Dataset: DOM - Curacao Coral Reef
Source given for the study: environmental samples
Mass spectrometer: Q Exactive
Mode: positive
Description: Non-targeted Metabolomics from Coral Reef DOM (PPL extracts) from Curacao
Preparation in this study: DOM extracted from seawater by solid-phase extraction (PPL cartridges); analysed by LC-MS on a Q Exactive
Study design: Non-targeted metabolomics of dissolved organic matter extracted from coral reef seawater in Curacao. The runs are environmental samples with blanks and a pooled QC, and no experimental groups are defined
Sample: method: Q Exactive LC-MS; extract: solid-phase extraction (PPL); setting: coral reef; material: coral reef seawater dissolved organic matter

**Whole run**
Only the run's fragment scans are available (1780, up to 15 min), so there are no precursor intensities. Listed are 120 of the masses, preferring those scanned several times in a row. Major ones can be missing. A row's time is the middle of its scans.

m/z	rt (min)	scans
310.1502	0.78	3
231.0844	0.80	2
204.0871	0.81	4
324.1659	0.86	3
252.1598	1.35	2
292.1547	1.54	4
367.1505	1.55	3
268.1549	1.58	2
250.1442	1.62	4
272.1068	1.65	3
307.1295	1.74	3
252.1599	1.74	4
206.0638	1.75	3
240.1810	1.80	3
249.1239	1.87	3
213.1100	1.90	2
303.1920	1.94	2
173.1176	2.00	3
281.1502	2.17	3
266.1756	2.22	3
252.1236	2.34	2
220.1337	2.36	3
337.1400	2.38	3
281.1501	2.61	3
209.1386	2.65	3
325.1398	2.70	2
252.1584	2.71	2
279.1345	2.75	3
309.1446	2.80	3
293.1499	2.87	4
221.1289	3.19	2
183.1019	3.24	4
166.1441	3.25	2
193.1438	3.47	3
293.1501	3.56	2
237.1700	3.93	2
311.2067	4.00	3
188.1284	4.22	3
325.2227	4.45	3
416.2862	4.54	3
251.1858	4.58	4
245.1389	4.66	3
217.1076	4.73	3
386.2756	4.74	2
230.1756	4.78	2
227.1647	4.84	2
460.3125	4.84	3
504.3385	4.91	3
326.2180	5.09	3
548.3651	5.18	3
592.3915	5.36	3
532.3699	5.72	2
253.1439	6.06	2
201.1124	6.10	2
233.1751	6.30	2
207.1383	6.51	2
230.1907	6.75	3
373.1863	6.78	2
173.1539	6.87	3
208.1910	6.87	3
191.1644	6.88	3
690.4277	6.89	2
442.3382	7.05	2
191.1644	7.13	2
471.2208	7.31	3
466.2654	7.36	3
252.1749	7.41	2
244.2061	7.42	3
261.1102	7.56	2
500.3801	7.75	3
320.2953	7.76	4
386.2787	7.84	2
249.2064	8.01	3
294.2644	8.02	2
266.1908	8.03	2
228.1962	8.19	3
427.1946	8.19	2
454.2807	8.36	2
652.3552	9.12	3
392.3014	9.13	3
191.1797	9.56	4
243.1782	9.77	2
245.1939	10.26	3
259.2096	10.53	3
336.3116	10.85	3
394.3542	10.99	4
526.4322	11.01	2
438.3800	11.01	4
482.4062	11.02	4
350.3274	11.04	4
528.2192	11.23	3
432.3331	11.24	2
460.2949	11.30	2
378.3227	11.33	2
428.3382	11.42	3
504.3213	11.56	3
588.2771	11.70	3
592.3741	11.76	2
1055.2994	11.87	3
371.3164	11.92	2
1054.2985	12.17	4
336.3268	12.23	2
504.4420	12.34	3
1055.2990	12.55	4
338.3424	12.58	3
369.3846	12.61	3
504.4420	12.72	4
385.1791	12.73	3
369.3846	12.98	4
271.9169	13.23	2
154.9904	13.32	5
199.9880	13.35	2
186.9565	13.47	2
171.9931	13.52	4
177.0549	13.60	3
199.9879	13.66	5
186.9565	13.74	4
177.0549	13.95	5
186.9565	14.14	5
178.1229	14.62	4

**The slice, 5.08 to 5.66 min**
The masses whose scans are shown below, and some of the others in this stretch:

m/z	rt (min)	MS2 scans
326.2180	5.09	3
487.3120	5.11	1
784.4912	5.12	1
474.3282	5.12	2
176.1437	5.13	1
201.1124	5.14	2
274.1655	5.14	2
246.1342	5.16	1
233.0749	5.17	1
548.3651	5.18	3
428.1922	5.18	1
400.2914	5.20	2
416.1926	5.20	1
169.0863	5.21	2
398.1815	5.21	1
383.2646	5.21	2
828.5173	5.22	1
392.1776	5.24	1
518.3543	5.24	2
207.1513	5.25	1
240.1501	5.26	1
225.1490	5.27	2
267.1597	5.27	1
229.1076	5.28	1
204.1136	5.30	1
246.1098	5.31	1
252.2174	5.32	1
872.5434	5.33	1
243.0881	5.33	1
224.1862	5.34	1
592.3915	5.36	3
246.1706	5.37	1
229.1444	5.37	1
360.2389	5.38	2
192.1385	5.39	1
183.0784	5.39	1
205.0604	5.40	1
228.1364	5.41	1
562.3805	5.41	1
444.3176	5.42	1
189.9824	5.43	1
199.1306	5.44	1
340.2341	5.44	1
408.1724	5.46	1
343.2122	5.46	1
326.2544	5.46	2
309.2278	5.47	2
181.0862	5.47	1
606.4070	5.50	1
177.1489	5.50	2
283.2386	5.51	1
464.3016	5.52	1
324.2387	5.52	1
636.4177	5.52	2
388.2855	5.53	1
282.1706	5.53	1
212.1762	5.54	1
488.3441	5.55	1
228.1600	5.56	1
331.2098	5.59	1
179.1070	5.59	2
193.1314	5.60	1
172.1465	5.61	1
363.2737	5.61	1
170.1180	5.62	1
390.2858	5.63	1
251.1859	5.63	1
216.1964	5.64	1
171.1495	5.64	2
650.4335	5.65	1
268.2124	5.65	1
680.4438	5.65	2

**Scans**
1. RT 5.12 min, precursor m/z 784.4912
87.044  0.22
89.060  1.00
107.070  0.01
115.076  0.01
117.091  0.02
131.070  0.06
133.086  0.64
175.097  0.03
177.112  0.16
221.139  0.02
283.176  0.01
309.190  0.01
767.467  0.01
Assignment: Likely HO-PEG17-OH, OCCOCCOCCOCCOCCOCCOCCOCCOCCOCCOCCOCCOCCOCCOCCOCCOCCO (C34H70O18, [M+NH4]+). (p = 0.87). Likely class: Organooxygen compounds.
Candidates for C34H70O18 [M+NH4]+, with the chance of each:
  HO-PEG17-OH, OCCOCCOCCOCCOCCOCCOCCOCCOCCOCCOCCOCCOCCOCCOCCOCCOCCO: 0.87
  other: 0.13
Peak formulas, by exact mass:
  87.044: C4H7O2+
  89.060: C4H9O2+ (*CCOCCO)
  131.070: C6H11O3+
  133.086: C6H13O3+ (*CCOCCOCCO)
  177.112: C8H17O4+ (*CCOCCOCCOCCO)

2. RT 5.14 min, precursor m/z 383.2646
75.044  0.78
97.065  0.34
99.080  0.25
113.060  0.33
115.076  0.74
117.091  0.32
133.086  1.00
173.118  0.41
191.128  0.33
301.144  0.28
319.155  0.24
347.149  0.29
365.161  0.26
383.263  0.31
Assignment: C18H39O8+; most likely C18H38O8 as [M+H]+. No structure assigned. (p = 0.88).
Peak formulas, by exact mass:
  75.044: C3H7O2+
  97.065: C6H9O+
  99.080: C6H11O+
  113.060: C6H9O2+
  115.076: C6H11O2+
  117.091: C6H13O2+
  133.086: C6H13O3+
  173.118: C9H17O3+
  191.128: C9H19O4+
  383.263: C18H39O8+ (precursor)

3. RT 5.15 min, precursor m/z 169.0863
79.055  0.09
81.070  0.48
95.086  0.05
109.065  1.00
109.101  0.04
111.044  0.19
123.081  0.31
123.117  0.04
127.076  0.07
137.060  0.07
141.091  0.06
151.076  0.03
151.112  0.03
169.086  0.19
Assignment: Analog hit: Vanylglycol | COc1cc(C(O)CO)ccc1O | [M+H-H2O]+ | delta +2.0157 | +H2. Ion formula C9H13O3+. Likely change: two more hydrogens (a reduced form). The link is tentative.
Peak formulas, by exact mass:
  79.055: C6H7+ (C3H6O3 lost)
  81.070: C6H9+ (C3H4O3 lost)
  109.065: C7H9O+ (C2H4O2 lost)
  111.044: C6H7O2+ (C3H6O lost)
  123.081: C8H11O+ (CH2O2 lost)
  127.076: C7H11O2+ (C2H2O lost)
  137.060: C8H9O2+ (CH4O lost)
  151.076: C9H11O2+ (H2O lost)
  169.086: C9H13O3+ (precursor)

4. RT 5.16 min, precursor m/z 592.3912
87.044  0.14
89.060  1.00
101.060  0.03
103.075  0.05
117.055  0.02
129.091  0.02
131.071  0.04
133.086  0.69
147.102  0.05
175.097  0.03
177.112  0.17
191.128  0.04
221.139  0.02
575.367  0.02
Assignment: C26H58NO13+; most likely C26H54O13 as [M+NH4]+. No structure assigned. (p = 0.76). Likely class: Organooxygen compounds.
Candidates for C26H54O13 [M+NH4]+, with the chance of each:
  CCOCCOCCOCCOCCOCCOCCOCCOCCOCCOCCOCCOCCO: 0.43
  OCCOCCOCCOCCOCCOCCCCOCCOCCOCCOCCOCCOCCO: 0.05
  other: 0.52
Peak formulas, by exact mass:
  87.044: C4H7O2+
  89.060: C4H9O2+
  103.075: C5H11O2+
  131.071: C6H11O3+
  133.086: C6H13O3+
  147.102: C7H15O3+
  177.112: C8H17O4+

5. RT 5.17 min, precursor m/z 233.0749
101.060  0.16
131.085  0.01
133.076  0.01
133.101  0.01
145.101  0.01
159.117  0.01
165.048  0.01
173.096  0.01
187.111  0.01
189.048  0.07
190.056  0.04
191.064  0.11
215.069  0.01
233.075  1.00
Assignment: Precursor loses C2H2O to 191.064. Fragments with one fitting formula: 145.101 C11H13+, 133.101 C10H13+, 133.076 C8H9N2+. Tentative formulas, best first: C6H14N2NaO6+, score 0.08. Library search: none.

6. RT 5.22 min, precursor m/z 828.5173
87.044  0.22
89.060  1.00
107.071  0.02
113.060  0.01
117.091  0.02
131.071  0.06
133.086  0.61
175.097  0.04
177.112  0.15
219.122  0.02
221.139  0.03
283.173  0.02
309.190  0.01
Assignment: Likely OCCOCCOCCOCCOCCOCCOCCOCCOCCOCCOCCOCCOCCOCCOCCOCCOCCOCCO (C36H74O19, [M+NH4]+). (p = 0.70). Likely class: Organooxygen compounds.
Candidates for C36H74O19 [M+NH4]+, with the chance of each:
  OCCOCCOCCOCCOCCOCCOCCOCCOCCOCCOCCOCCOCCOCCOCCOCCOCCOCCO: 0.70
  other: 0.30
Peak formulas, by exact mass:
  87.044: C4H7O2+
  89.060: C4H9O2+ (*CCOCCO)
  131.071: C6H11O3+
  133.086: C6H13O3+ (*CCOCCOCCO)
  177.112: C8H17O4+ (*CCOCCOCCOCCO)

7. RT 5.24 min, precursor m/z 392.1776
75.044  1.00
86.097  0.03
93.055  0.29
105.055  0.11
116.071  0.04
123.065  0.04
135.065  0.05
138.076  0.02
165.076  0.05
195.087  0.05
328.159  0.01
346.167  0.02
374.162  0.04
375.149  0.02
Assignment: Tentative composition C13H30NO12+. (p = 0.55).
Candidates for C13H26O12 [M+NH4]+, with the chance of each:
  COCOCOCOCOCOCOCOCOCOCOC(C)=O: 0.22
  other: 0.78
Peak formulas, by exact mass:
  75.044: C3H7O2+
  93.055: C3H9O3+
  105.055: C4H9O3+
  123.065: C4H11O4+
  135.065: C5H11O4+
  165.076: C6H13O5+
  195.087: C7H15O6+

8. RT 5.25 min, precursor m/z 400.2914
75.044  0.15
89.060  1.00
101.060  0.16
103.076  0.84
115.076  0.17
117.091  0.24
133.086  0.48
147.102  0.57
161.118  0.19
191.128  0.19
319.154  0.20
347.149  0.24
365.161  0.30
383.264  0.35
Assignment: Appears at about the same time as scan 2, and together they fit one molecule, C18H38O8, as [M+H]+ there and [M+NH4]+ here. That would make the ion C18H42NO8+.
Peak formulas, by exact mass:
  75.044: C3H7O2+
  89.060: C4H9O2+
  101.060: C5H9O2+
  103.076: C5H11O2+
  115.076: C6H11O2+
  117.091: C6H13O2+
  133.086: C6H13O3+
  147.102: C7H15O3+
  161.118: C8H17O3+
  191.128: C9H19O4+
  383.264: C18H39O8+ (NH3 lost)

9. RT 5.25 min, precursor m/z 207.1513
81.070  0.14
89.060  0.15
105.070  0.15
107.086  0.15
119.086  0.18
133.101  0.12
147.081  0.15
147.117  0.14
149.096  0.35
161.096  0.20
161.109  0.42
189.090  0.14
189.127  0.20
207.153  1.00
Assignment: Precursor loses C2H6O to 161.109. Fragments with one fitting formula: 149.096 C10H13O+, 147.117 C11H15+, 133.101 C10H13+, 119.086 C9H11+, 107.086 C8H11+, 105.070 C8H9+, 81.070 C6H9+. Formula: undetermined. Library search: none.

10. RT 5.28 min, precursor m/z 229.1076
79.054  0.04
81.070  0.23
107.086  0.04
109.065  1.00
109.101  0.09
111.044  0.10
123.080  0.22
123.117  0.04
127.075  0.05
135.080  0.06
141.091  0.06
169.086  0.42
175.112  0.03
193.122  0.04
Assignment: C11H17O5+; most likely C11H16O5 as [M+H]+. No structure assigned. (p = 0.95).
Peak formulas, by exact mass:
  81.070: C6H9+
  109.065: C7H9O+
  109.101: C8H13+
  111.044: C6H7O2+
  123.080: C8H11O+
  127.075: C7H11O2+
  135.080: C9H11O+ (C2H6O4 lost)
  141.091: C8H13O2+ (C3H4O3 lost)
  169.086: C9H13O3+ (C2H4O2 lost)

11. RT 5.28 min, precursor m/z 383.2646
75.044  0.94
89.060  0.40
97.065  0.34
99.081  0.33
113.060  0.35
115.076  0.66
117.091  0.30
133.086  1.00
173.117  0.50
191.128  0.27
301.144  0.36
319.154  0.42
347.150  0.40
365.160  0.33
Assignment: C18H39O8+; most likely C18H38O8 as [M+H]+. No structure assigned. (p = 0.71).
Peak formulas, by exact mass:
  75.044: C3H7O2+
  89.060: C4H9O2+
  97.065: C6H9O+
  99.081: C6H11O+
  113.060: C6H9O2+
  115.076: C6H11O2+
  117.091: C6H13O2+
  133.086: C6H13O3+
  173.117: C9H17O3+
  191.128: C9H19O4+

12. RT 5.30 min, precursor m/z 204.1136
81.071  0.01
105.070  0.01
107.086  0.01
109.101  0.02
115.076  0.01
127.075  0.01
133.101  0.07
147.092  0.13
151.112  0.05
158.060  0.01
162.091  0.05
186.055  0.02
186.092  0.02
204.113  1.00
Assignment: Tentative composition C11H14N3O+. (p = 0.89).
Peak formulas, by exact mass:
  81.071: C6H9+
  105.070: C8H9+ (C3H5N3O lost)
  107.086: C8H11+ (C3H3N3O lost)
  109.101: C8H13+ (C3HN3O lost)
  133.101: C10H13+ (CHN3O lost)
  147.092: C9H11N2+ (C2H3NO lost)
  158.060: C10H8NO+ (CH6N2 lost)
  162.091: C10H12NO+ (CH2N2 lost)
  204.113: C11H14N3O+ (precursor)

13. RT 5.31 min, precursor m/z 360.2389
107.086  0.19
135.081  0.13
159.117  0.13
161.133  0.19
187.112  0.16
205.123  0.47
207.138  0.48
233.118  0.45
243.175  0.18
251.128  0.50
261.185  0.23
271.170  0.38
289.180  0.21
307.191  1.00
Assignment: C18H34NO6+; most likely C18H30O6 as [M+NH4]+. No structure assigned. (p = 0.88).
Peak formulas, by exact mass:
  107.086: C8H11+
  135.081: C9H11O+
  159.117: C12H15+
  161.133: C12H17+
  187.112: C13H15O+
  243.175: C17H23O+
  261.185: C17H25O2+
  271.170: C18H23O2+
  289.180: C18H25O3+
  307.191: C18H27O4+ (2 H2O + NH3 lost)

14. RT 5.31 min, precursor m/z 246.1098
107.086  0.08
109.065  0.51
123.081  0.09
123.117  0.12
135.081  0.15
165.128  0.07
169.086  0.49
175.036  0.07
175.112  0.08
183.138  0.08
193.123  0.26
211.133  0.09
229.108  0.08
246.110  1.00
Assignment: Fragments with one fitting formula: 169.086 C9H13O3+, 165.128 C11H17O+, 135.081 C9H11O+, 123.117 C9H15+, 123.081 C8H11O+, 109.065 C7H9O+, 107.086 C8H11+. Formula: undetermined. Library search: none.

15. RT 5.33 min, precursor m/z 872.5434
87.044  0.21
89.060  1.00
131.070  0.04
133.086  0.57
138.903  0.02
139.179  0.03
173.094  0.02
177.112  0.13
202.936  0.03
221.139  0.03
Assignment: Likely OCCOCCOCCOCCOCCOCCOCCOCCOCCOCCOCCOCCOCCOCCOCCOCCOCCOCCOCCO (C38H78O20, [M+NH4]+). (p = 0.73). Likely class: Organooxygen compounds.
Candidates for C38H78O20 [M+NH4]+, with the chance of each:
  OCCOCCOCCOCCOCCOCCOCCOCCOCCOCCOCCOCCOCCOCCOCCOCCOCCOCCOCCO: 0.73
  other: 0.27
Peak formulas, by exact mass:
  87.044: C4H7O2+
  89.060: C4H9O2+ (*CCOCCO)
  131.070: C6H11O3+
  133.086: C6H13O3+ (*CCOCCOCCO)
  177.112: C8H17O4+ (*CCOCCOCCOCCO)

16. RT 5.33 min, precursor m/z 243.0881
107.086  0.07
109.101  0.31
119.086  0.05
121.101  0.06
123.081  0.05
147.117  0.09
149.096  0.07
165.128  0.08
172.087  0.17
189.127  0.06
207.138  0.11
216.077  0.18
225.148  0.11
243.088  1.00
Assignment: The ion is C12H11N4O2+.

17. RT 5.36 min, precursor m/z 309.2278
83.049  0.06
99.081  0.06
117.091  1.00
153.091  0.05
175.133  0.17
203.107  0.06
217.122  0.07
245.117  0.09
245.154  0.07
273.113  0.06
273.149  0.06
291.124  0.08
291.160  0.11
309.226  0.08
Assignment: C15H33O6+; most likely C15H32O6 as [M+H]+. No structure assigned. A better scan would help confirm this. (p = 0.73).
Candidates for C15H32O6 [M+H]+, with the chance of each:
  PPG (5), CC(O)COC(C)COC(C)COC(C)COC(C)CO: 0.22
  CC(O)COC(C)COCC(C)OCC(C)OCC(C)O: 0.06
  CC(O)COCC(C)OC(C)COCC(C)OC(C)CO: 0.05
  other: 0.67
Peak formulas, by exact mass:
  83.049: C5H7O+
  99.081: C6H11O+
  117.091: C6H13O2+
  153.091: C9H13O2+
  175.133: C9H19O3+
  309.226: C15H33O6+ (precursor)

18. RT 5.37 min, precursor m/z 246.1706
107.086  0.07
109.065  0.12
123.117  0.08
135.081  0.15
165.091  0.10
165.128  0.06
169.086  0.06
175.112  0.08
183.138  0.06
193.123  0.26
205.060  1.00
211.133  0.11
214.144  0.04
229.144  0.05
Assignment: C12H24NO4+; most likely C12H20O4 as [M+NH4]+. No structure assigned.

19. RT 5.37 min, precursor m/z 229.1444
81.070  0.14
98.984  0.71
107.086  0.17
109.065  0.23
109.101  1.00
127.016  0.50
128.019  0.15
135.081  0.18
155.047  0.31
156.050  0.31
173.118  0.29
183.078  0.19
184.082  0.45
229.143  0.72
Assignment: Comes out with scan 18, and together they fit one molecule, C12H20O4, as [M+NH4]+ there and [M+H]+ here. So this ion is probably C12H21O4+.

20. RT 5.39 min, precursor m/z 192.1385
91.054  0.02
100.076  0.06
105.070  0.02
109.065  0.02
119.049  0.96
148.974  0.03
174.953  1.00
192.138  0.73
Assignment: The ion is C12H18NO+.

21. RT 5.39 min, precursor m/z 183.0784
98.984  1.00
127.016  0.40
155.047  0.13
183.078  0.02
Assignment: Likely Triethyl phosphate, CCOP(=O)(OCC)OCC or a close isomer (C6H15O4P, [M+H]+). (p = 0.76). Likely class: Organic phosphoric acids and derivatives.
Candidates for C6H15O4P [M+H]+, with the chance of each:
  Triethyl phosphate, CCOP(=O)(OCC)OCC: 0.49
  other: 0.51
Peak formulas, by exact mass:
  98.984: H4O4P+ (C6H12 lost)
  127.016: C2H8O4P+ (C4H8 lost)
  155.047: C4H12O4P+ (C2H4 lost)
  183.078: C6H16O4P+ (precursor)

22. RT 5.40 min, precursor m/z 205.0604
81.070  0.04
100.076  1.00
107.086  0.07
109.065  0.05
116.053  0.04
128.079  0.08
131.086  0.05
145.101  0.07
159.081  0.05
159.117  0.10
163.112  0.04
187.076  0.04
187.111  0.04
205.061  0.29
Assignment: Elutes with scan 21, and the two masses fit one molecule, C6H15O4P, as [M+H]+ there and [M+Na]+ here. The ion is then C6H15NaO4P+.

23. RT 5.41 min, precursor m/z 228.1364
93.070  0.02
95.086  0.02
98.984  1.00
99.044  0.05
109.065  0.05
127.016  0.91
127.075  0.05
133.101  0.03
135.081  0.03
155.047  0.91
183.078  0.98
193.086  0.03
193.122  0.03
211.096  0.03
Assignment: C8H23NO4P+; most likely C8H19O4P as [M+NH4]+. No structure assigned. (p = 0.96).
Candidates for C8H19O4P [M+NH4]+, with the chance of each:
  butyl diethyl phosphate, CCCCOP(=O)(OCC)OCC: 0.40
  diethyl 2-methylpropyl phosphate, CCOP(=O)(OCC)OCC(C)C: 0.03
  other: 0.57
Peak formulas, by exact mass:
  98.984: H4O4P+
  109.065: C7H9O+
  127.016: C2H8O4P+
  155.047: C4H12O4P+ (C4H11N lost)
  183.078: C6H16O4P+ (C2H7N lost)

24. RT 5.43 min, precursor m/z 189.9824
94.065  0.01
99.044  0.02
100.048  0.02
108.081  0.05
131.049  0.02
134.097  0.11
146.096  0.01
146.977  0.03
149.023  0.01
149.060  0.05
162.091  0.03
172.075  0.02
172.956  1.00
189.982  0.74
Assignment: The ion is C7H6Cl2NO+. (p = 0.98). Likely class: Benzene and substituted derivatives. A better scan would help confirm this.
Peak formulas, by exact mass:
  172.956: C7H3Cl2O+ (NH3 lost)
  189.982: C7H6Cl2NO+ (precursor)

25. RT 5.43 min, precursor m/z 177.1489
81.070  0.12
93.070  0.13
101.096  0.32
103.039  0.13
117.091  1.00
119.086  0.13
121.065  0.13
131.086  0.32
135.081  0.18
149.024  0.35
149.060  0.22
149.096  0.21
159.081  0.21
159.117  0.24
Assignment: C9H21O3+; most likely C9H20O3 as [M+H]+. No structure assigned.

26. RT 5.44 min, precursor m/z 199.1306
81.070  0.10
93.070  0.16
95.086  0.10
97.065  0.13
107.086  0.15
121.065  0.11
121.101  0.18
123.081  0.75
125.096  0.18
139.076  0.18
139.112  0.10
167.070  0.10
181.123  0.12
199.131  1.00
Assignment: Comes out with scan 25, and the two masses fit one molecule, C9H20O3, as [M+H]+ there and [M+Na]+ here. The ion is then C9H20NaO3+.

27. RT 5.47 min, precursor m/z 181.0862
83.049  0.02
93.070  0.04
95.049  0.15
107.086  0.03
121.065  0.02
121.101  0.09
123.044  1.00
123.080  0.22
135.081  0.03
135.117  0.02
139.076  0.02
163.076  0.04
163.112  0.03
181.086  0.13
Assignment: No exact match. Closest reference: Vanillin, COc1cc(C=O)ccc1O ([M+H]+ 153.0546), shifted by +28.0313 (+C2H4). Likely C10H12O3, observed as [M+H]+. Treat the relationship as a lead only.
Peak formulas, by exact mass:
  83.049: C5H7O+ (C5H6O2 lost)
  93.070: C7H9+ (C3H4O3 lost)
  95.049: C6H7O+ (C4H6O2 lost)
  107.086: C8H11+ (C2H2O3 lost)
  123.044: C7H7O2+ (C3H6O lost)
  123.080: C8H11O+ (C2H2O2 lost)
  135.081: C9H11O+ (CH2O2 lost)
  139.076: C8H11O2+ (C2H2O lost)
  163.076: C10H11O2+ (H2O lost)
  181.086: C10H13O3+ (precursor)

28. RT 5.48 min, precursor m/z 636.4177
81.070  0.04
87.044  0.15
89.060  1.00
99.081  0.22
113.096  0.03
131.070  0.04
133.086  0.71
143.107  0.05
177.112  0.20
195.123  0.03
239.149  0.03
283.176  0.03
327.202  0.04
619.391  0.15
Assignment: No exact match. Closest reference: HO-PEG13-OH, OCCOCCOCCOCCOCCOCCOCCOCCOCCOCCOCCOCCOCCO ([M+NH4]+ 608.3852), shifted by +28.0313 (+C2H4). Formula C28H58O14, [M+NH4]+. The scaffold is a hypothesis.
Peak formulas, by exact mass:
  87.044: C4H7O2+
  89.060: C4H9O2+
  133.086: C6H13O3+
  177.112: C8H17O4+

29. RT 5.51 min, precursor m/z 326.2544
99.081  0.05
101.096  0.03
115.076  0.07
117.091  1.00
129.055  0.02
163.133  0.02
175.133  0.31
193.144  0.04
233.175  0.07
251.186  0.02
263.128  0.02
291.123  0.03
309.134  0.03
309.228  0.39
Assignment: Comes out with scan 17, and the two masses fit one molecule, C15H32O6, as [M+H]+ there and [M+NH4]+ here. Tentatively PPG (5), CC(O)COC(C)COC(C)COC(C)COC(C)CO or a related isomer (C15H32O6, [M+NH4]+). (p = 0.57). Likely class: Organooxygen compounds.
Candidates for C15H32O6 [M+NH4]+, with the chance of each:
  PPG (5), CC(O)COC(C)COC(C)COC(C)COC(C)CO: 0.33
  OCCCOCCCOCCCOCCCOCCCO: 0.22
  CC(O)COCC(C)OCC(C)OCC(C)OCC(C)O (in silico): 0.06
  CC(O)COC(C)COCC(C)OCC(C)OCC(C)O: 0.04
  CC(O)COCC(C)OC(C)COCC(C)OC(C)CO: 0.03
  other: 0.32
Peak formulas, by exact mass:
  99.081: C6H11O+
  115.076: C6H11O2+
  117.091: C6H13O2+
  175.133: C9H19O3+
  193.144: C9H21O4+
  233.175: C12H25O4+
  309.228: C15H33O6+ (NH3 lost)

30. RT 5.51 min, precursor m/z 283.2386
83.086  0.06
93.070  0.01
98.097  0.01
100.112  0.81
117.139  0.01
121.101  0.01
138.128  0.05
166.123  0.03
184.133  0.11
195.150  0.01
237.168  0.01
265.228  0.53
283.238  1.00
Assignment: The ion is C16H31N2O2+. (p = 0.99).
Peak formulas, by exact mass:
  83.086: C6H11+
  100.112: C6H14N+
  138.128: C9H16N+
  184.133: C10H18NO2+ (C6H13N lost)
  265.228: C16H29N2O+ (H2O lost)
  283.238: C16H31N2O2+ (precursor)

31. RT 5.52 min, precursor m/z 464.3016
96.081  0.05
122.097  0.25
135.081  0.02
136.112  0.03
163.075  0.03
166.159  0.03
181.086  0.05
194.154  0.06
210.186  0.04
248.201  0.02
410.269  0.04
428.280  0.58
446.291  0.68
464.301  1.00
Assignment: The ion is C26H42NO6+. (p = 1.00).
Peak formulas, by exact mass:
  96.081: C6H10N+
  122.097: C8H12N+
  136.112: C9H14N+
  166.159: C11H20N+
  181.086: C10H13O3+
  194.154: C12H20NO+
  210.186: C13H24NO+
  410.269: C26H36NO3+ (3 H2O lost)
  428.280: C26H38NO4+ (2 H2O lost)
  446.291: C26H40NO5+ (H2O lost)
  464.301: C26H42NO6+ (precursor)

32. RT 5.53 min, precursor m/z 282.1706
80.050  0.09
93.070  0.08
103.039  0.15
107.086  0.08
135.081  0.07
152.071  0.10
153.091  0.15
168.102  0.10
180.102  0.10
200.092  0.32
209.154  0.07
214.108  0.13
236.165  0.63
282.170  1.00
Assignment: [M+H]+ of Dainic Acid A (C15H23NO4); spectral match. OC(=O)C1NCC(C(C)=CCC=C(C)C)C1CC(=O)O. Class: Organic acids and derivatives > Carboxylic acids and derivatives.
Peak formulas, by exact mass:
  80.050: C5H6N+
  93.070: C7H9+
  107.086: C8H11+
  135.081: C9H11O+
  152.071: C8H10NO2+
  153.091: C9H13O2+
  168.102: C9H14NO2+
  180.102: C10H14NO2+
  200.092: C9H14NO4+ (C6H10 lost)
  209.154: C13H21O2+ (C2H3NO2 lost)
  214.108: C10H16NO4+ (*C=C(C)C1CNC(C(=O)O)C1CC(=O)O)
  236.165: C14H22NO2+ (CH2O2 lost)
  282.170: C15H24NO4+ (precursor)

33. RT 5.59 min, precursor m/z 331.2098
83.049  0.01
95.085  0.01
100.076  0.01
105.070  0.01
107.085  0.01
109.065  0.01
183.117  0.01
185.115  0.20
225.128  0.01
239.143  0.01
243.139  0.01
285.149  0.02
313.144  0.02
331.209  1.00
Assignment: Tentative composition C15H32NaO6+. Another ion of the same compound would help confirm this. (p = 0.73).
Peak formulas, by exact mass:
  83.049: C5H7O+
  95.085: C7H11+
  105.070: C8H9+
  107.085: C8H11+
  109.065: C7H9O+
  185.115: C8H18NaO3+
  331.209: C15H32NaO6+ (precursor)

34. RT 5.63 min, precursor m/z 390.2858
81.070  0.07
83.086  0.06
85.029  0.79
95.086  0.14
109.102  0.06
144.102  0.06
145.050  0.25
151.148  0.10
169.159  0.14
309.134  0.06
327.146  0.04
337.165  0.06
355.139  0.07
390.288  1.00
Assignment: acylcarnitine; CAR 13:0;O2; C20H39NO6; [M+H]+. Only the carbons, unsaturation and extra oxygens of the chain are known.
Peak formulas, by exact mass:
  81.070: C6H9+
  83.086: C6H11+
  85.029: C4H5O2+
  95.086: C7H11+
  109.102: C8H13+
  144.102: C7H14NO2+
  145.050: C6H9O4+
  151.148: C11H19+
  169.159: C11H21O+
  390.288: C20H40NO6+ (precursor)

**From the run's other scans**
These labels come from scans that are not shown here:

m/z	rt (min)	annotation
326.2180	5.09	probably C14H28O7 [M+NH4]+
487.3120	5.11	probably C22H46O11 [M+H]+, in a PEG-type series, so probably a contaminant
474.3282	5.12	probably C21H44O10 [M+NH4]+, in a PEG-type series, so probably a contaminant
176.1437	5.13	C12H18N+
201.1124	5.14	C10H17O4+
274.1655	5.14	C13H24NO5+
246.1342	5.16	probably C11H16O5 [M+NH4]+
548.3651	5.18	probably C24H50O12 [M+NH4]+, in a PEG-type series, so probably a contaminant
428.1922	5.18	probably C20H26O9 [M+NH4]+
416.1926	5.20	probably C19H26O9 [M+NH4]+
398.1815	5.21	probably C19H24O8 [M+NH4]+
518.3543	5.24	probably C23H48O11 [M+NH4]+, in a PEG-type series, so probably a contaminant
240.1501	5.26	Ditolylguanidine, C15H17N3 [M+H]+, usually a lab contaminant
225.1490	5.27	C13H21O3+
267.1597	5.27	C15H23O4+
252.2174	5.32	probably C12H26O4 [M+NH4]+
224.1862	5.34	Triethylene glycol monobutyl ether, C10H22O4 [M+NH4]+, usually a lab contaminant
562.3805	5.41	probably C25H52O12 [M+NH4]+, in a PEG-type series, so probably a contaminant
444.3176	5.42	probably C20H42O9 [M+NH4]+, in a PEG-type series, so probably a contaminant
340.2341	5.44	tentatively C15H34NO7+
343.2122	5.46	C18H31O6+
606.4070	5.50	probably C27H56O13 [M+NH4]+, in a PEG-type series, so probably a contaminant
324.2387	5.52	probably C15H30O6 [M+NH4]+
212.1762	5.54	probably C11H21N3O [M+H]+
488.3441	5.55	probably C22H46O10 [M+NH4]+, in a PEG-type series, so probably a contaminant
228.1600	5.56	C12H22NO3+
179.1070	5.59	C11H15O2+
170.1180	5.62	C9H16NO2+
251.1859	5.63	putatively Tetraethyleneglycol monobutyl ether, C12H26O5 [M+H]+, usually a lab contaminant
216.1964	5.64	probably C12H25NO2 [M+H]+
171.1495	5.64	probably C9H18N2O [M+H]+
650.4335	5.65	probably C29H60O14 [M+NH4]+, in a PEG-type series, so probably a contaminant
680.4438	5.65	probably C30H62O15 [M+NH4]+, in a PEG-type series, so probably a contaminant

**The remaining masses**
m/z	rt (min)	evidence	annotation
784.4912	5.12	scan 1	likely HO-PEG17-OH, C34H70O18 [M+NH4]+, usually a lab contaminant
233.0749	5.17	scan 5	unknown
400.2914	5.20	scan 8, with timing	probably [M+NH4]+ of the molecule that gives 383.2646 (C18H38O8)
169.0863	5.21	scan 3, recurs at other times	C9H13O3+ (perhaps background, or a peak's tail)
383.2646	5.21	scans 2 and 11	probably C18H38O8 [M+H]+
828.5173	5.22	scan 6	likely OCCOCCOCCOCCOCCOCCOCCOCCOCCOCCOCCOCCOCCOCCOCCOCCOCCOCCO, C36H74O19 [M+NH4]+, usually a lab contaminant
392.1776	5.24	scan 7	tentatively C13H30NO12+
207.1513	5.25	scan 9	unknown
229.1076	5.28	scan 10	probably C11H16O5 [M+H]+
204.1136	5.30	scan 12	tentatively C11H14N3O+
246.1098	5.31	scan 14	unknown
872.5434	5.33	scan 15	likely OCCOCCOCCOCCOCCOCCOCCOCCOCCOCCOCCOCCOCCOCCOCCOCCOCCOCCOCCO, C38H78O20 [M+NH4]+, usually a lab contaminant
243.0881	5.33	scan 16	probably C12H11N4O2+
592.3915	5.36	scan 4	probably C26H54O13 [M+NH4]+, in a PEG-type series, so probably a contaminant
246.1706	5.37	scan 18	probably C12H20O4 [M+NH4]+
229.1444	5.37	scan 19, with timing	probably [M+H]+ of the molecule that gives 246.1706 (C12H20O4)
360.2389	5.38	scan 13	probably C18H30O6 [M+NH4]+
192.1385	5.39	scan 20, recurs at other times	probably C12H18NO+ (perhaps background, or a peak's tail)
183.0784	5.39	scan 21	likely Triethyl phosphate or an isomer, C6H15O4P [M+H]+, usually a lab contaminant
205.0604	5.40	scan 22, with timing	probably [M+Na]+ of the molecule that gives 183.0784 (likely Triethyl phosphate or an isomer), usually a lab contaminant
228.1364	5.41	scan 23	probably C8H19O4P [M+NH4]+
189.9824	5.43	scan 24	probably C7H6Cl2NO+
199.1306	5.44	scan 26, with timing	probably [M+Na]+ of the molecule that gives 177.1489 (C9H20O3)
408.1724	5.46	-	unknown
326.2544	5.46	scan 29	tentatively PPG (5) or an isomer, C15H32O6 [M+NH4]+, usually a lab contaminant
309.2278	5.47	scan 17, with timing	probably [M+H]+ of the molecule that gives 326.2544 (tentatively PPG (5) or an isomer), usually a lab contaminant
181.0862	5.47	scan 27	probably C10H12O3 [M+H]+
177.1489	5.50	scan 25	probably C9H20O3 [M+H]+
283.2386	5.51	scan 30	C16H31N2O2+
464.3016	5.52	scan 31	C26H42NO6+
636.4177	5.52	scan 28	probably C28H58O14 [M+NH4]+, in a PEG-type series, so probably a contaminant
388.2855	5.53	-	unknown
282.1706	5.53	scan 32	putatively Dainic Acid A, C15H23NO4 [M+H]+
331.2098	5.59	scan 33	tentatively C15H32NaO6+
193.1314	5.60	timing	probably [M+Na]+ of the molecule that gives 171.1495 (C9H18N2O)
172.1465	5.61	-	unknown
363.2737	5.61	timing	probably [2M+Na]+ of the molecule that gives 171.1495 (C9H18N2O)
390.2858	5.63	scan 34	CAR 13:0;O2, C20H39NO6 [M+H]+
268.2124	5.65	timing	probably [M+NH4]+ of the molecule that gives 251.1859 (putatively Tetraethyleneglycol monobutyl ether), usually a lab contaminant

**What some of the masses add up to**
- At 5.21 min, 2 masses probably come from one molecule, C18H38O8: 383.2646 [M+H]+ and 400.2914 [M+NH4]+.
- At 5.37 min, 2 masses probably come from one molecule, C12H20O4: 246.1706 [M+NH4]+ and 229.1444 [M+H]+.
- At 5.39 min, 2 masses probably come from one molecule, likely Triethyl phosphate or an isomer (C6H15O4P), usually a lab contaminant: 183.0784 [M+H]+ and 205.0604 [M+Na]+.
- At 5.46 min, 2 masses probably come from one molecule, tentatively PPG (5) or an isomer (C15H32O6), usually a lab contaminant: 326.2544 [M+NH4]+ and 309.2278 [M+H]+.
- At 5.50 min, 2 masses probably come from one molecule, C9H20O3: 177.1489 [M+H]+ and 199.1306 [M+Na]+.
- At 5.63 min, 2 masses probably come from one molecule, putatively Tetraethyleneglycol monobutyl ether (C12H26O5), usually a lab contaminant: 251.1859 [M+H]+ and 268.2124 [M+NH4]+.
- At 5.64 min, 3 masses probably come from one molecule, C9H18N2O: 171.1495 [M+H]+, 193.1314 [M+Na]+ and 363.2737 [2M+Na]+.